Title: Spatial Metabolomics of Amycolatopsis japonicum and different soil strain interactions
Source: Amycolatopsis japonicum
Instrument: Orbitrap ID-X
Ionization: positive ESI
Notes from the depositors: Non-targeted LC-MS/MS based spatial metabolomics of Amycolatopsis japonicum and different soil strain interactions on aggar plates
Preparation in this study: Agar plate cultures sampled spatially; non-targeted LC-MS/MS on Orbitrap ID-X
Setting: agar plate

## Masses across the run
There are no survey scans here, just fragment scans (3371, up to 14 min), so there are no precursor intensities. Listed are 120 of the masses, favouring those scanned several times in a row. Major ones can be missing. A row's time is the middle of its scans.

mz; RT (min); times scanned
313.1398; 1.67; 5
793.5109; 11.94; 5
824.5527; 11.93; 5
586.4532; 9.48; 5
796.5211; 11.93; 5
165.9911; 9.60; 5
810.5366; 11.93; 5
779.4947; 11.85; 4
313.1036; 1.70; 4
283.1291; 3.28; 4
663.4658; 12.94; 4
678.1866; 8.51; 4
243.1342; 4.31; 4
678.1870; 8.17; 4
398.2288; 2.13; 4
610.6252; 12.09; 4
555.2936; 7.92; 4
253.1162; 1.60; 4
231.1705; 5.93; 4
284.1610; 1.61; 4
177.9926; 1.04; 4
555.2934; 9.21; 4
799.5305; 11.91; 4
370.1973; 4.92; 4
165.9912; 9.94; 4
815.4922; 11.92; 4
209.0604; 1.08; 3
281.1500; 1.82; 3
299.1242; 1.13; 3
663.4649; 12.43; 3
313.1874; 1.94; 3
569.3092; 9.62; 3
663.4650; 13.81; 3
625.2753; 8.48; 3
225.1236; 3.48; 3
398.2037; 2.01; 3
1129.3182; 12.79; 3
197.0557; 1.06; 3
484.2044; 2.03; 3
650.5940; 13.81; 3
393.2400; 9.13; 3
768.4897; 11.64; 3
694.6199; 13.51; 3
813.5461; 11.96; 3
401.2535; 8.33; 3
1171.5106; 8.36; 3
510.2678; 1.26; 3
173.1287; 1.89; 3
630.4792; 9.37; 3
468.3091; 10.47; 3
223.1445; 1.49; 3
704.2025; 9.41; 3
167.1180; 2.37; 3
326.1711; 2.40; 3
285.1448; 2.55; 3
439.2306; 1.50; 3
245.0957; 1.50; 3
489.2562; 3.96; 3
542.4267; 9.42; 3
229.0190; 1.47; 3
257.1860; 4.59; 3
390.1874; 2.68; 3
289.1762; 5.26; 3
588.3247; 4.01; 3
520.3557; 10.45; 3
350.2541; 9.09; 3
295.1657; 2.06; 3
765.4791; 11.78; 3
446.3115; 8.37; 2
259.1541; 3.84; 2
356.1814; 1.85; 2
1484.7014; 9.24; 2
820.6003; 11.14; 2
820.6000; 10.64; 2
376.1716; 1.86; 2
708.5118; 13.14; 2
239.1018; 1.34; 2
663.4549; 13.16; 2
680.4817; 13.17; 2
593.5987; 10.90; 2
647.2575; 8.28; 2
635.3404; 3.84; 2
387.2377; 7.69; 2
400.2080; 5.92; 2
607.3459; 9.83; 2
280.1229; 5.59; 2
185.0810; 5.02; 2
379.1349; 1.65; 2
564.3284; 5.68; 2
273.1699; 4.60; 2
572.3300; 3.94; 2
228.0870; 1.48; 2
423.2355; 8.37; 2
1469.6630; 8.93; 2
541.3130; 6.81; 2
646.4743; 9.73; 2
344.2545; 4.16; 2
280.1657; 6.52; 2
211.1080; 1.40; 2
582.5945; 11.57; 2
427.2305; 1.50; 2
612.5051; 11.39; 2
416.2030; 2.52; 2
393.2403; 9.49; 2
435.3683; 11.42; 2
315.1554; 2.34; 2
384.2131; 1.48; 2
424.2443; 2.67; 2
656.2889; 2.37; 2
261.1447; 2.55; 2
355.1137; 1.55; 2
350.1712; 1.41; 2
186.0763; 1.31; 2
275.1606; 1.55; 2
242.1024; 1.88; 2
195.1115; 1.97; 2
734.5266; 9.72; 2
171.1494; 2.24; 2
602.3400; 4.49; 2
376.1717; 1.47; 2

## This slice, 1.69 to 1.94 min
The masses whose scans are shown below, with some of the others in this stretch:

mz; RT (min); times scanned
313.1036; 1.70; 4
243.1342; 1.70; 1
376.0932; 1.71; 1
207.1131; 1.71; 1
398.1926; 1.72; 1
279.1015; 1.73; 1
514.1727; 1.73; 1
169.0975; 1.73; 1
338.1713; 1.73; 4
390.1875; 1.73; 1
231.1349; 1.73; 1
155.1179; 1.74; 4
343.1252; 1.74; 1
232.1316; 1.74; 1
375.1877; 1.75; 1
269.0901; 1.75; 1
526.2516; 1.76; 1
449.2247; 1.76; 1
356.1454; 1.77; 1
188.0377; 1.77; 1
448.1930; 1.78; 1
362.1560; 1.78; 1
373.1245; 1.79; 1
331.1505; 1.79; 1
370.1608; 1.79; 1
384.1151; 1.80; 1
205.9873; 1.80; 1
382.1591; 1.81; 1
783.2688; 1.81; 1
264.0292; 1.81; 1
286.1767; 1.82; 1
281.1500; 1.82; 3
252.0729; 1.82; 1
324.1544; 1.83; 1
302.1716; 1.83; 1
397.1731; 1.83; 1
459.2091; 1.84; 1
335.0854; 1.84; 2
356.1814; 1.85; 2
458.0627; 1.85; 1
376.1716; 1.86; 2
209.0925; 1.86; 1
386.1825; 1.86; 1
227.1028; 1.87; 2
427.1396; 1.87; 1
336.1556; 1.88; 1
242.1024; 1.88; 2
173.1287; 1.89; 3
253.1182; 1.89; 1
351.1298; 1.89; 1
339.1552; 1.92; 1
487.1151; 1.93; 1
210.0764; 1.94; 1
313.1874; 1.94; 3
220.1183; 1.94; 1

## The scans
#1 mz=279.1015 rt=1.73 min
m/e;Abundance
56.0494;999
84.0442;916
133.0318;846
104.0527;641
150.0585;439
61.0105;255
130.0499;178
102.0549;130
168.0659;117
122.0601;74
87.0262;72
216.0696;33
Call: Neutral formula C10H18N2O5S ([M+H]+); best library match gamma-Glutamylmethionine, SMILES CSCCC(NC(=O)CCC(N)C(=O)O)C(=O)O.
Peaks:
- 56.0494 = C3H6N+
- 61.0105 = C2H5S+
- 84.0442 = C4H6NO+
- 87.0262 = C4H7S+
- 102.0549 = C4H8NO2+ from *CCC(N)C(=O)O
- 104.0527 = C4H10NS+
- 122.0601 = C7H8NO+
- 130.0499 = C5H8NO3+ from *C(=O)CCC(N)C(=O)O
- 133.0318 = C5H9O2S+ from *C(CCSC)C(=O)O
- 150.0585 = C5H12NO2S+ from *NC(CCSC)C(=O)O
- 168.0659 = C8H10NO3+

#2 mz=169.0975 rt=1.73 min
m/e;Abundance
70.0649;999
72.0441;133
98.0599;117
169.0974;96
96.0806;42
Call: [M+H]+ of C8H12N2O2, probably Cyclo(-Ala-Pro), CC1N=C(O)C2CCCN2C1=O. Estimated probability 0.71.
Ranked candidates for C8H12N2O2 [M+H]+:
- 71% Cyclo(-Ala-Pro), CC1N=C(O)C2CCCN2C1=O
- 29% other
Peaks:
- 70.0649 = C4H8N+ pyrrolinium (proline/pyrrolidine immonium)
- 72.0441 = C3H6NO+
- 96.0806 = C6H10N+
- 98.0599 = C5H8NO+
- 169.0974 = C8H13N2O2+ precursor

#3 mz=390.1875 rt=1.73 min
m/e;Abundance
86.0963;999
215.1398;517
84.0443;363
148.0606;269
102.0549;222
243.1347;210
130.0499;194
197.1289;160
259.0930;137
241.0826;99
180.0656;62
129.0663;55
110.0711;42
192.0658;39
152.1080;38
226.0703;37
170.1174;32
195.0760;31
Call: [M+H]+ of C16H27N3O8; a weak lead is Leu-Glu-Glu, CC(C)CC(N)C(=O)NC(CCC(=O)O)C(=O)NC(CCC(=O)O)C(=O)O or something close to it. Estimated probability 0.52.
Ranked candidates for C16H27N3O8 [M+H]+:
- 23% Leu-Glu-Glu, CC(C)CC(N)C(=O)NC(CCC(=O)O)C(=O)NC(CCC(=O)O)C(=O)O
- 6% Ile-Glu-Glu, CCC(C)C(N)C(=O)NC(CCC(=O)O)C(=O)NC(CCC(=O)O)C(=O)O
- 71% other
Peaks:
- 84.0443 = C4H6NO+
- 86.0963 = C5H12N+
- 102.0549 = C4H8NO2+
- 110.0711 = C5H8N3+
- 129.0663 = C5H9N2O2+
- 130.0499 = C5H8NO3+
- 148.0606 = C5H10NO4+
- 180.0656 = C9H10NO3+
- 197.1289 = C10H17N2O2+
- 215.1398 = C10H19N2O3+
- 241.0826 = C10H13N2O5+
- 243.1347 = C11H19N2O4+
- 259.0930 = C10H15N2O6+

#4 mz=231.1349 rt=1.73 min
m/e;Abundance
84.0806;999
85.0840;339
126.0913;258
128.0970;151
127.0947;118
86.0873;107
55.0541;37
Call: [M+H]+ of C10H18N2O4, probably N,N'-Diacetyl-lysine, CC(=O)NCCCCC(NC(C)=O)C(=O)O. Estimated probability 0.75.
Ranked candidates for C10H18N2O4 [M+H]+:
- 75% N,N'-Diacetyl-lysine, CC(=O)NCCCCC(NC(C)=O)C(=O)O
- 25% other
Peaks:
- 84.0806 = C5H10N+
- 126.0913 = C7H12NO+

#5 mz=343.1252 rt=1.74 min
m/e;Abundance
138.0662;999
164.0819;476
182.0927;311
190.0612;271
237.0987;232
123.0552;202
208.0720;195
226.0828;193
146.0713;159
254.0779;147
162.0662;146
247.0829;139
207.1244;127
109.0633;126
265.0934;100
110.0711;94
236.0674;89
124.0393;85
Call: C13H19N4O7+; most likely C13H18N4O7 as [M+H]+. No structure assigned. Estimated probability 0.94.
Peaks:
- 109.0633 = C5H7N3+•
- 110.0711 = C5H8N3+
- 123.0552 = C6H7N2O+
- 124.0393 = C6H6NO2+
- 138.0662 = C6H8N3O+
- 146.0713 = C8H8N3+
- 162.0662 = C8H8N3O+
- 164.0819 = C8H10N3O+
- 182.0927 = C8H12N3O2+
- 190.0612 = C9H8N3O2+
- 207.1244 = C10H15N4O+
- 208.0720 = C9H10N3O3+
- 226.0828 = C9H12N3O4+
- 237.0987 = C10H13N4O3+
- 247.0829 = C11H11N4O3+
- 254.0779 = C10H12N3O5+
- 265.0934 = C11H13N4O4+

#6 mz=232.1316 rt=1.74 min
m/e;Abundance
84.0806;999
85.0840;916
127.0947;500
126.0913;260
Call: Small ions: 126.0913 C7H12NO+, 84.0806 C5H10N+. Commonly read as 84.0806 (lysine or pipecolate immonium), though other structures fit.

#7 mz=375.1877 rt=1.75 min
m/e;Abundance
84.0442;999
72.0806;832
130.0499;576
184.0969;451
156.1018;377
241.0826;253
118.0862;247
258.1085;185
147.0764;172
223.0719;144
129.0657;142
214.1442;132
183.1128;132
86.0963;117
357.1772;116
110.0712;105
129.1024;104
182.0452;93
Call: C15H27N4O7+; most likely C15H26N4O7 as [M+H]+. No structure assigned. Estimated probability 0.98. Class: Carboxylic acids and derivatives.
Ranked candidates for C15H26N4O7 [M+H]+:
- 15% CC(C)C(NC(=O)CCC(N)C(=O)NC(CCC(N)=O)C(=O)O)C(=O)O (in silico)
- 85% other
Peaks:
- 72.0806 = C4H10N+
- 84.0442 = C4H6NO+
- 86.0963 = C5H12N+
- 110.0712 = C5H8N3+
- 118.0862 = C5H12NO2+
- 129.0657 = C5H9N2O2+
- 129.1024 = C6H13N2O+
- 130.0499 = C5H8NO3+
- 147.0764 = C5H11N2O3+
- 156.1018 = C8H14NO2+
- 182.0452 = C8H8NO4+
- 183.1128 = C9H15N2O2+
- 184.0969 = C9H14NO3+
- 214.1442 = C11H20NO3+
- 241.0826 = C10H13N2O5+
- 258.1085 = C10H16N3O5+
- 357.1772 = C15H25N4O6+

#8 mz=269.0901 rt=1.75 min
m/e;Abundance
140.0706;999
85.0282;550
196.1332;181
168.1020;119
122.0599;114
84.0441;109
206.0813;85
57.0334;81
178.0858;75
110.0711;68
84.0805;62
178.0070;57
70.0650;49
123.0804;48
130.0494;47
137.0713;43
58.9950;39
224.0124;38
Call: Elutes with scan 4, and together they fit one molecule, C10H18N2O4, as [M+H]+ there and [M+K]+ here. Tentatively N,N'-Diacetyl-lysine, CC(=O)NCCCCC(NC(C)=O)C(=O)O (C10H18N2O4, [M+K]+). Another ion of the same compound would help confirm this. Estimated probability 0.66.
Peaks:
- 57.0334 = C3H5O+
- 70.0650 = C4H8N+
- 84.0441 = C4H6NO+
- 84.0805 = C5H10N+
- 85.0282 = C4H5O2+
- 122.0599 = C7H8NO+
- 123.0804 = C8H11O+
- 130.0494 = C5H8NO3+
- 137.0713 = C7H9N2O+
- 140.0706 = C7H10NO2+
- 168.1020 = C9H14NO2+
- 178.0858 = C10H12NO2+

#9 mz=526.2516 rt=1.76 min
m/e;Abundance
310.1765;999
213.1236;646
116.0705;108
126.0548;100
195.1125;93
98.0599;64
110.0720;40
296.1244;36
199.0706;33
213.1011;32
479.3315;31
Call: C23H36N5O9+; most likely C23H35N5O9 as [M+H]+. No structure assigned. Estimated probability 1.00.
Ranked candidates for C23H35N5O9 [M+H]+:
- 7% CC(O)C(NC(=O)C(N)CC(=O)O)C(=O)N1CCCC1C(=O)N1CCCC1C(=O)N1CCCC1C(=O)O (in silico)
- 3% NC(CCC(=O)O)C(=O)NC(CO)C(=O)N1CCCC1C(=O)N1CCCC1C(=O)N1CCCC1C(=O)O
- 3% NC(CO)C(=O)NC(CCC(=O)O)C(=O)N1CCCC1C(=O)N1CCCC1C(=O)N1CCCC1C(=O)O (in silico)
- 87% other
Peaks:
- 98.0599 = C5H8NO+
- 116.0705 = C5H10NO2+
- 126.0548 = C6H8NO2+
- 195.1125 = C10H15N2O2+
- 213.1236 = C10H17N2O3+
- 310.1765 = C15H24N3O4+

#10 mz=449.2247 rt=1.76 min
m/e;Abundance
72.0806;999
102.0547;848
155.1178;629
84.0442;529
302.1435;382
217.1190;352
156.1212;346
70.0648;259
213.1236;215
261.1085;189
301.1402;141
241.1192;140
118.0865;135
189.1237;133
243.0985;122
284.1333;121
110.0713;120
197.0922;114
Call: Tentative formulas, best first: C18H33N4O9+ 0.26. Small ions: 155.1178 C8H15N2O+, 118.0865 C5H12NO2+, 110.0713 C5H8N3+, 102.0547 C4H8NO2+, 84.0442 C4H6NO+, 72.0806 C4H10N+, 70.0648 C4H8N+. Commonly read as 84.0442 (glutamate or glutamine fragment), 70.0648 (proline immonium), though other structures fit.

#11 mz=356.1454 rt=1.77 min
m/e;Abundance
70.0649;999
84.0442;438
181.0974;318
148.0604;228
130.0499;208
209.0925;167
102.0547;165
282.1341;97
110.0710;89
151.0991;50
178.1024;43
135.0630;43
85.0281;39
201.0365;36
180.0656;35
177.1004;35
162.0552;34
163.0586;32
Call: C15H22N3O7+; most likely C15H21N3O7 as [M+H]+. No structure assigned. Estimated probability 0.90. Class: Polypeptides.
Ranked candidates:
- 18% O=C(O)CCC(NC(=O)C1CCCN1C(=O)C1CCC(=O)N1)C(=O)O as [M+H]+ (in silico)
- 4% Glu-Pro-Glu, NC(CCC(=O)O)C(=O)N1CCCC1C(=O)NC(CCC(=O)O)C(=O)O as [M+H-H2O]+
- 78% other
Peaks:
- 70.0649 = C4H8N+
- 84.0442 = C4H6NO+
- 102.0547 = C4H8NO2+
- 110.0710 = C5H8N3+
- 130.0499 = C5H8NO3+
- 148.0604 = C5H10NO4+
- 181.0974 = C9H13N2O2+
- 209.0925 = C10H13N2O3+
- 282.1341 = C14H20NO5+

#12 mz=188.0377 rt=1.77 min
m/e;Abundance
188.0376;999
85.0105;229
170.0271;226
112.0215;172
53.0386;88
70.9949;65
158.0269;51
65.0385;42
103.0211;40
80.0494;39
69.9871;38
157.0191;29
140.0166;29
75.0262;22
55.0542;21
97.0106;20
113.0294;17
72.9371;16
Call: C7H10NO3S+; most likely C7H9NO3S as [M+H]+. No structure assigned. Estimated probability 0.99. Class: Azoles.
Ranked candidates for C7H9NO3S [M+H]+:
- 20% 5-(2-hydroxyethyl)-4-methyl-1,3-thiazole-2-carboxylic acid, Cc1nc(C(=O)O)sc1CCO
- 80% other
Peaks:
- 53.0386 = C4H5+
- 55.0542 = C4H7+
- 65.0385 = C5H5+
- 70.9949 = C3H3S+
- 75.0262 = C3H7S+
- 80.0494 = C5H6N+
- 85.0105 = C4H5S+
- 97.0106 = C5H5S+
- 103.0211 = C4H7OS+
- 112.0215 = C5H6NS+
- 140.0166 = C6H6NOS+
- 157.0191 = C6H7NO2S+•
- 158.0269 = C6H8NO2S+
- 170.0271 = C7H8NO2S+
- 188.0376 = C7H10NO3S+ precursor

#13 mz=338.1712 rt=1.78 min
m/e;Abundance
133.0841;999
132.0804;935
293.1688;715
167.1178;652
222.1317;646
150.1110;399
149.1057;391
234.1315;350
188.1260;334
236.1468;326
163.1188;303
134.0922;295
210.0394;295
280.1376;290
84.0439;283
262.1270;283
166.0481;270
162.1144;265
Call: Best ion formula, uncertain: C16H24N3O5+. A better scan would help confirm this.

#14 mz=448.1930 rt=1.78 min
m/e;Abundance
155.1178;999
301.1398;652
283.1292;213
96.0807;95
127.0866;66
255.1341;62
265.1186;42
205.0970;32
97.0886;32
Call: Best ion formula, uncertain: C18H30N3O10+. Estimated probability 0.64.
Peaks:
- 96.0807 = C6H10N+
- 127.0866 = C6H11N2O+
- 155.1178 = C8H15N2O+
- 255.1341 = C12H19N2O4+
- 265.1186 = C13H17N2O4+
- 283.1292 = C13H19N2O5+
- 301.1398 = C13H21N2O6+

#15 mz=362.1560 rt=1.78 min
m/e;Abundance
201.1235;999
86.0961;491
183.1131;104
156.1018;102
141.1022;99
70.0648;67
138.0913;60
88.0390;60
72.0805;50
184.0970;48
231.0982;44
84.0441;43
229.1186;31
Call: C14H24N3O8+; most likely C14H23N3O8 as [M+H]+. No structure assigned. Estimated probability 0.97.
Ranked candidates for C14H23N3O8 [M+H]+:
- 10% Asp-Ile-Asp, CCC(C)C(NC(=O)C(N)CC(=O)O)C(=O)NC(CC(=O)O)C(=O)O
- 8% Asp-Leu-Asp, CC(C)CC(NC(=O)C(N)CC(=O)O)C(=O)NC(CC(=O)O)C(=O)O
- 4% CC(C)CC(NC(=O)CC(N)C(=O)O)C(=O)NC(CC(=O)O)C(=O)O (in silico)
- 78% other
Peaks:
- 70.0648 = C4H8N+
- 72.0805 = C4H10N+
- 84.0441 = C4H6NO+
- 86.0961 = C5H12N+
- 88.0390 = C3H6NO2+
- 138.0913 = C8H12NO+
- 141.1022 = C7H13N2O+
- 156.1018 = C8H14NO2+
- 183.1131 = C9H15N2O2+
- 184.0970 = C9H14NO3+
- 201.1235 = C9H17N2O3+
- 231.0982 = C9H15N2O5+

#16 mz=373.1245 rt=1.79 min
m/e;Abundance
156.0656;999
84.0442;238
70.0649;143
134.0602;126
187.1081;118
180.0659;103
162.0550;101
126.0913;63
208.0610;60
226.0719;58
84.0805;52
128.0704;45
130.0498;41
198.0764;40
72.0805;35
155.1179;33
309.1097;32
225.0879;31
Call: C15H21N2O9+; most likely C15H20N2O9 as [M+H]+. No structure assigned. Estimated probability 0.74.
Peaks:
- 70.0649 = C4H8N+
- 84.0442 = C4H6NO+
- 84.0805 = C5H10N+
- 126.0913 = C7H12NO+
- 128.0704 = C6H10NO2+
- 130.0498 = C5H8NO3+
- 134.0602 = C8H8NO+
- 156.0656 = C7H10NO3+
- 162.0550 = C9H8NO2+
- 180.0659 = C9H10NO3+
- 187.1081 = C8H15N2O3+
- 208.0610 = C10H10NO4+

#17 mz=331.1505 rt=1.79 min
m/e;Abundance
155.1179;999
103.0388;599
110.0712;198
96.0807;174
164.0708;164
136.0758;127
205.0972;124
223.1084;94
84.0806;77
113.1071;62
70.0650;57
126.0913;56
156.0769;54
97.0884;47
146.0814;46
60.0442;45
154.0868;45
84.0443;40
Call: Composition C14H23N2O7+; not identified further. Another ion of the same compound would help confirm this. Estimated probability 0.93.
Peaks:
- 60.0442 = C2H6NO+
- 70.0650 = C4H8N+
- 84.0443 = C4H6NO+
- 84.0806 = C5H10N+
- 96.0807 = C6H10N+
- 103.0388 = C4H7O3+
- 113.1071 = C6H13N2+
- 126.0913 = C7H12NO+
- 136.0758 = C8H10NO+
- 146.0814 = C6H12NO3+
- 154.0868 = C8H12NO2+
- 155.1179 = C8H15N2O+
- 164.0708 = C9H10NO2+
- 205.0972 = C11H13N2O2+
- 223.1084 = C11H15N2O3+

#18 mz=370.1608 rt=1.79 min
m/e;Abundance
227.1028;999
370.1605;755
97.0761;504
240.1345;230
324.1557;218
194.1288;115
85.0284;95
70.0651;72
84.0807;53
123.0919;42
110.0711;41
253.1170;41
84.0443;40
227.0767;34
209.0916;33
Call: Best ion formula, uncertain: C16H24N3O7+. Estimated probability 0.81.
Peaks:
- 70.0651 = C4H8N+
- 84.0807 = C5H10N+
- 85.0284 = C4H5O2+
- 97.0761 = C5H9N2+
- 110.0711 = C5H8N3+
- 123.0919 = C7H11N2+
- 194.1288 = C10H16N3O+
- 227.1028 = C10H15N2O4+
- 240.1345 = C11H18N3O3+
- 324.1557 = C15H22N3O5+
- 370.1605 = C16H24N3O7+ precursor

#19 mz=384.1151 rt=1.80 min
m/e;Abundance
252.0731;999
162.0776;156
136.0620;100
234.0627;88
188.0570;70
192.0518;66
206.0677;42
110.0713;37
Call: C14H17N5O8, seen as [M+H]+. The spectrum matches S-N6-succinyladenosine, O=C(O)CC(Nc1ncnc2c1ncn2C1OC(CO)C(O)C1O)C(=O)O (MSI level 2).
Peaks:
- 136.0620 = C5H6N5+ protonated adenine
- 162.0776 = C7H8N5+
- 188.0570 = C8H6N5O+
- 192.0518 = C7H6N5O2+
- 206.0677 = C8H8N5O2+
- 234.0627 = C9H8N5O3+
- 252.0731 = C9H10N5O4+ from *n1cnc2c(NC(CC(=O)O)C(=O)O)ncnc21

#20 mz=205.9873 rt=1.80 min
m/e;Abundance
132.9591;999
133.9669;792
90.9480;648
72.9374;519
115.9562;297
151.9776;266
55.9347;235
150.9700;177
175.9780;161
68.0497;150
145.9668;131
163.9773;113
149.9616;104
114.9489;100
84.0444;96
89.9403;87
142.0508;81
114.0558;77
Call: Reads as inorganic or metal-containing ion. Estimated probability 0.80.

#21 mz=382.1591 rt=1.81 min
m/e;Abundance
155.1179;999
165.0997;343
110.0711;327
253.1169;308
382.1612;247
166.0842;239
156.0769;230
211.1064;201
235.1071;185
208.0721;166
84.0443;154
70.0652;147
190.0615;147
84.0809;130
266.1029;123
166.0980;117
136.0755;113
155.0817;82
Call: C15H25N3NaO7+; most likely C15H25N3O7 as [M+Na]+. No structure assigned. A better scan would help confirm this. Estimated probability 0.87.
Ranked candidates for C15H25N3O7 [M+Na]+:
- 12% CC(=O)NCCCCC(NC(C)=O)C(=O)NC(CCC(=O)O)C(=O)O (in silico)
- 88% other
Peaks:
- 70.0652 = C4H8N+
- 84.0443 = C4H6NO+
- 84.0809 = C5H10N+
- 110.0711 = C5H8N3+
- 136.0755 = C8H10NO+
- 155.0817 = C7H11N2O2+
- 155.1179 = C8H15N2O+
- 156.0769 = C6H10N3O2+
- 165.0997 = C7H14N2NaO+
- 166.0842 = C7H13NNaO2+
- 166.0980 = C8H12N3O+
- 190.0615 = C9H8N3O2+
- 208.0721 = C9H10N3O3+
- 235.1071 = C12H15N2O3+
- 266.1029 = C13H16NO5+
- 382.1612 = C15H25N3NaO7+ precursor

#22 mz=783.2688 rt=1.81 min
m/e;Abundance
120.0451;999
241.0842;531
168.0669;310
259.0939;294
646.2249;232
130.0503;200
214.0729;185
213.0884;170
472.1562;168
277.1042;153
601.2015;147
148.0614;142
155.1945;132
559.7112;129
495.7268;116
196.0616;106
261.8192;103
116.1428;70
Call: C32H43N6O17+; most likely C32H42N6O17 as [M+H]+. No structure assigned. Estimated probability 0.79.
Ranked candidates for C32H42N6O17 [M+H]+:
- 21% Nc1ccc(C(=O)NC(CCC(=O)NC(CCC(=O)NC(CCC(=O)NC(CCC(=O)NC(CCC(=O)O)C(=O)O)C(=O)O)C(=O)O)C(=O)O)C(=O)O)cc1 (in silico)
- 79% other
Peaks:
- 116.1428 = C7H18N+
- 120.0451 = C7H6NO+
- 130.0503 = C5H8NO3+
- 148.0614 = C6H6N5+
- 196.0616 = C10H6N5+
- 213.0884 = C10H9N6+
- 214.0729 = C10H8N5O+
- 241.0842 = C13H11N3O2+•
- 259.0939 = C11H11N6O2+
- 277.1042 = C11H13N6O3+
- 472.1562 = C19H26N3O11+
- 646.2249 = C30H36N3O13+

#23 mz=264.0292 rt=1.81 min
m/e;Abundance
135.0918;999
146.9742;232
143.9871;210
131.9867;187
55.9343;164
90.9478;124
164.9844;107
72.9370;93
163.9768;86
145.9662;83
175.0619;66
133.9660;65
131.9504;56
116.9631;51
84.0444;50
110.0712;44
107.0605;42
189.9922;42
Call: Reads as inorganic or metal-containing ion. Estimated probability 0.65.

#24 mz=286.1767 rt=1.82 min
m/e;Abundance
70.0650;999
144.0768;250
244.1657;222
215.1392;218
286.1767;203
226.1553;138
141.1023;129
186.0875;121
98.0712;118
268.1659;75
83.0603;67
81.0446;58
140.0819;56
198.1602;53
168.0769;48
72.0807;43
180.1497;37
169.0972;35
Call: Composition C13H24N3O4+; not identified further. Estimated probability 0.99.
Peaks:
- 70.0650 = C4H8N+
- 72.0807 = C4H10N+
- 81.0446 = C4H5N2+
- 83.0603 = C4H7N2+
- 98.0712 = C4H8N3+
- 140.0819 = C6H10N3O+
- 141.1023 = C7H13N2O+
- 144.0768 = C5H10N3O2+
- 168.0769 = C7H10N3O2+
- 186.0875 = C7H12N3O3+
- 198.1602 = C10H20N3O+
- 215.1392 = C10H19N2O3+
- 226.1553 = C11H20N3O2+
- 244.1657 = C11H22N3O3+
- 268.1659 = C13H22N3O3+
- 286.1767 = C13H24N3O4+ precursor

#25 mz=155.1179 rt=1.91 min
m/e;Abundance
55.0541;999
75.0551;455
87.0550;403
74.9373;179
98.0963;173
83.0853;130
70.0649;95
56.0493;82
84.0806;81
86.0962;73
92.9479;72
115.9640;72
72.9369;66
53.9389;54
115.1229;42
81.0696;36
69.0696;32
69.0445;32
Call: Composition C8H15N2O+; not identified further. Estimated probability 0.97.
Peaks:
- 55.0541 = C4H7+
- 56.0493 = C3H6N+
- 70.0649 = C4H8N+
- 75.0551 = C2H7N2O+
- 83.0853 = C6H11+
- 84.0806 = C5H10N+
- 86.0962 = C5H12N+
- 87.0550 = C3H7N2O+
- 98.0963 = C6H12N+

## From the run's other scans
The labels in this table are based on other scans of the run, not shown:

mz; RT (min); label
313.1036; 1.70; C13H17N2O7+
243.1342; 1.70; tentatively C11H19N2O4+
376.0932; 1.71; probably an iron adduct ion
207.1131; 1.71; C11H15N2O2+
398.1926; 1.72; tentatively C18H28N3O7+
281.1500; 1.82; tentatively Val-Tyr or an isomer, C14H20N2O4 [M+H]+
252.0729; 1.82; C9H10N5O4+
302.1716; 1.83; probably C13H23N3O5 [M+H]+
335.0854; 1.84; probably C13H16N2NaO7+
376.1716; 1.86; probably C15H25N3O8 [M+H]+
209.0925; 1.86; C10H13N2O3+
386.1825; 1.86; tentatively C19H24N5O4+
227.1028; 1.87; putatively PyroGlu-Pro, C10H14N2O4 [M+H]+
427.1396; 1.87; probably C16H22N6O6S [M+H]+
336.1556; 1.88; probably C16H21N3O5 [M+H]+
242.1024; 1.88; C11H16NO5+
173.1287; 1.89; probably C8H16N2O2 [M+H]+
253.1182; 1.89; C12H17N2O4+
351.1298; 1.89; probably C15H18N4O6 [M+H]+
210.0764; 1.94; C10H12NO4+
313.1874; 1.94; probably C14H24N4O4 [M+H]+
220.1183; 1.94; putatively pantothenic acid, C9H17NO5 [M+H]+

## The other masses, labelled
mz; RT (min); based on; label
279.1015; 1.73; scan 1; putatively gamma-Glutamylmethionine, C10H18N2O5S [M+H]+
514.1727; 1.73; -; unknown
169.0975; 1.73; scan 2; likely Cyclo(-Ala-Pro), C8H12N2O2 [M+H]+
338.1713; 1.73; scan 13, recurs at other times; tentatively C16H24N3O5+ (perhaps background, or a peak's tail)
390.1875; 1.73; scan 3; tentatively Leu-Glu-Glu or an isomer, C16H27N3O8 [M+H]+
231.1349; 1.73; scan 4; likely N,N'-Diacetyl-lysine, C10H18N2O4 [M+H]+
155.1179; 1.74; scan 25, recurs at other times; C8H15N2O+ (perhaps background, or a peak's tail)
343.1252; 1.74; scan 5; probably C13H18N4O7 [M+H]+
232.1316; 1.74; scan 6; unknown
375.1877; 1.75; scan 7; probably C15H26N4O7 [M+H]+
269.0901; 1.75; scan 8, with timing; probably [M+K]+ of the molecule that gives 231.1349 (likely N,N'-Diacetyl-lysine)
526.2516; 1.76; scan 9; probably C23H35N5O9 [M+H]+
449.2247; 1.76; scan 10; unknown
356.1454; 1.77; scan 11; probably C15H21N3O7 [M+H]+
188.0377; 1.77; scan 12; probably C7H9NO3S [M+H]+
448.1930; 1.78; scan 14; tentatively C18H30N3O10+
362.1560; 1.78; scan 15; probably C14H23N3O8 [M+H]+
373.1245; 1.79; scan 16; probably C15H20N2O9 [M+H]+
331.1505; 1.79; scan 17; probably C14H23N2O7+
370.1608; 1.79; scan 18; tentatively C16H24N3O7+
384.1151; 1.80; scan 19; putatively S-N6-succinyladenosine, C14H17N5O8 [M+H]+
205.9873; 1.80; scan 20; probably an inorganic or metal-containing ion
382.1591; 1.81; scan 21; probably C15H25N3O7 [M+Na]+
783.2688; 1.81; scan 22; probably C32H42N6O17 [M+H]+
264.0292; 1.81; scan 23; probably an inorganic or metal-containing ion
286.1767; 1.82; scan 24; C13H24N3O4+
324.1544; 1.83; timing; probably [M+Na]+ of the molecule that gives 302.1716 (C13H23N3O5)
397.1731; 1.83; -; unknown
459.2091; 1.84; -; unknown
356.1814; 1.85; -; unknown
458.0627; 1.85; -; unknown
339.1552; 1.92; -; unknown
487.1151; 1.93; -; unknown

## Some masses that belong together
- At 1.73 min, 2 masses probably come from one molecule, likely N,N'-Diacetyl-lysine (C10H18N2O4): 231.1349 [M+H]+ and 269.0901 [M+K]+.
- At 1.83 min, 2 masses probably come from one molecule, C13H23N3O5: 302.1716 [M+H]+ and 324.1544 [M+Na]+.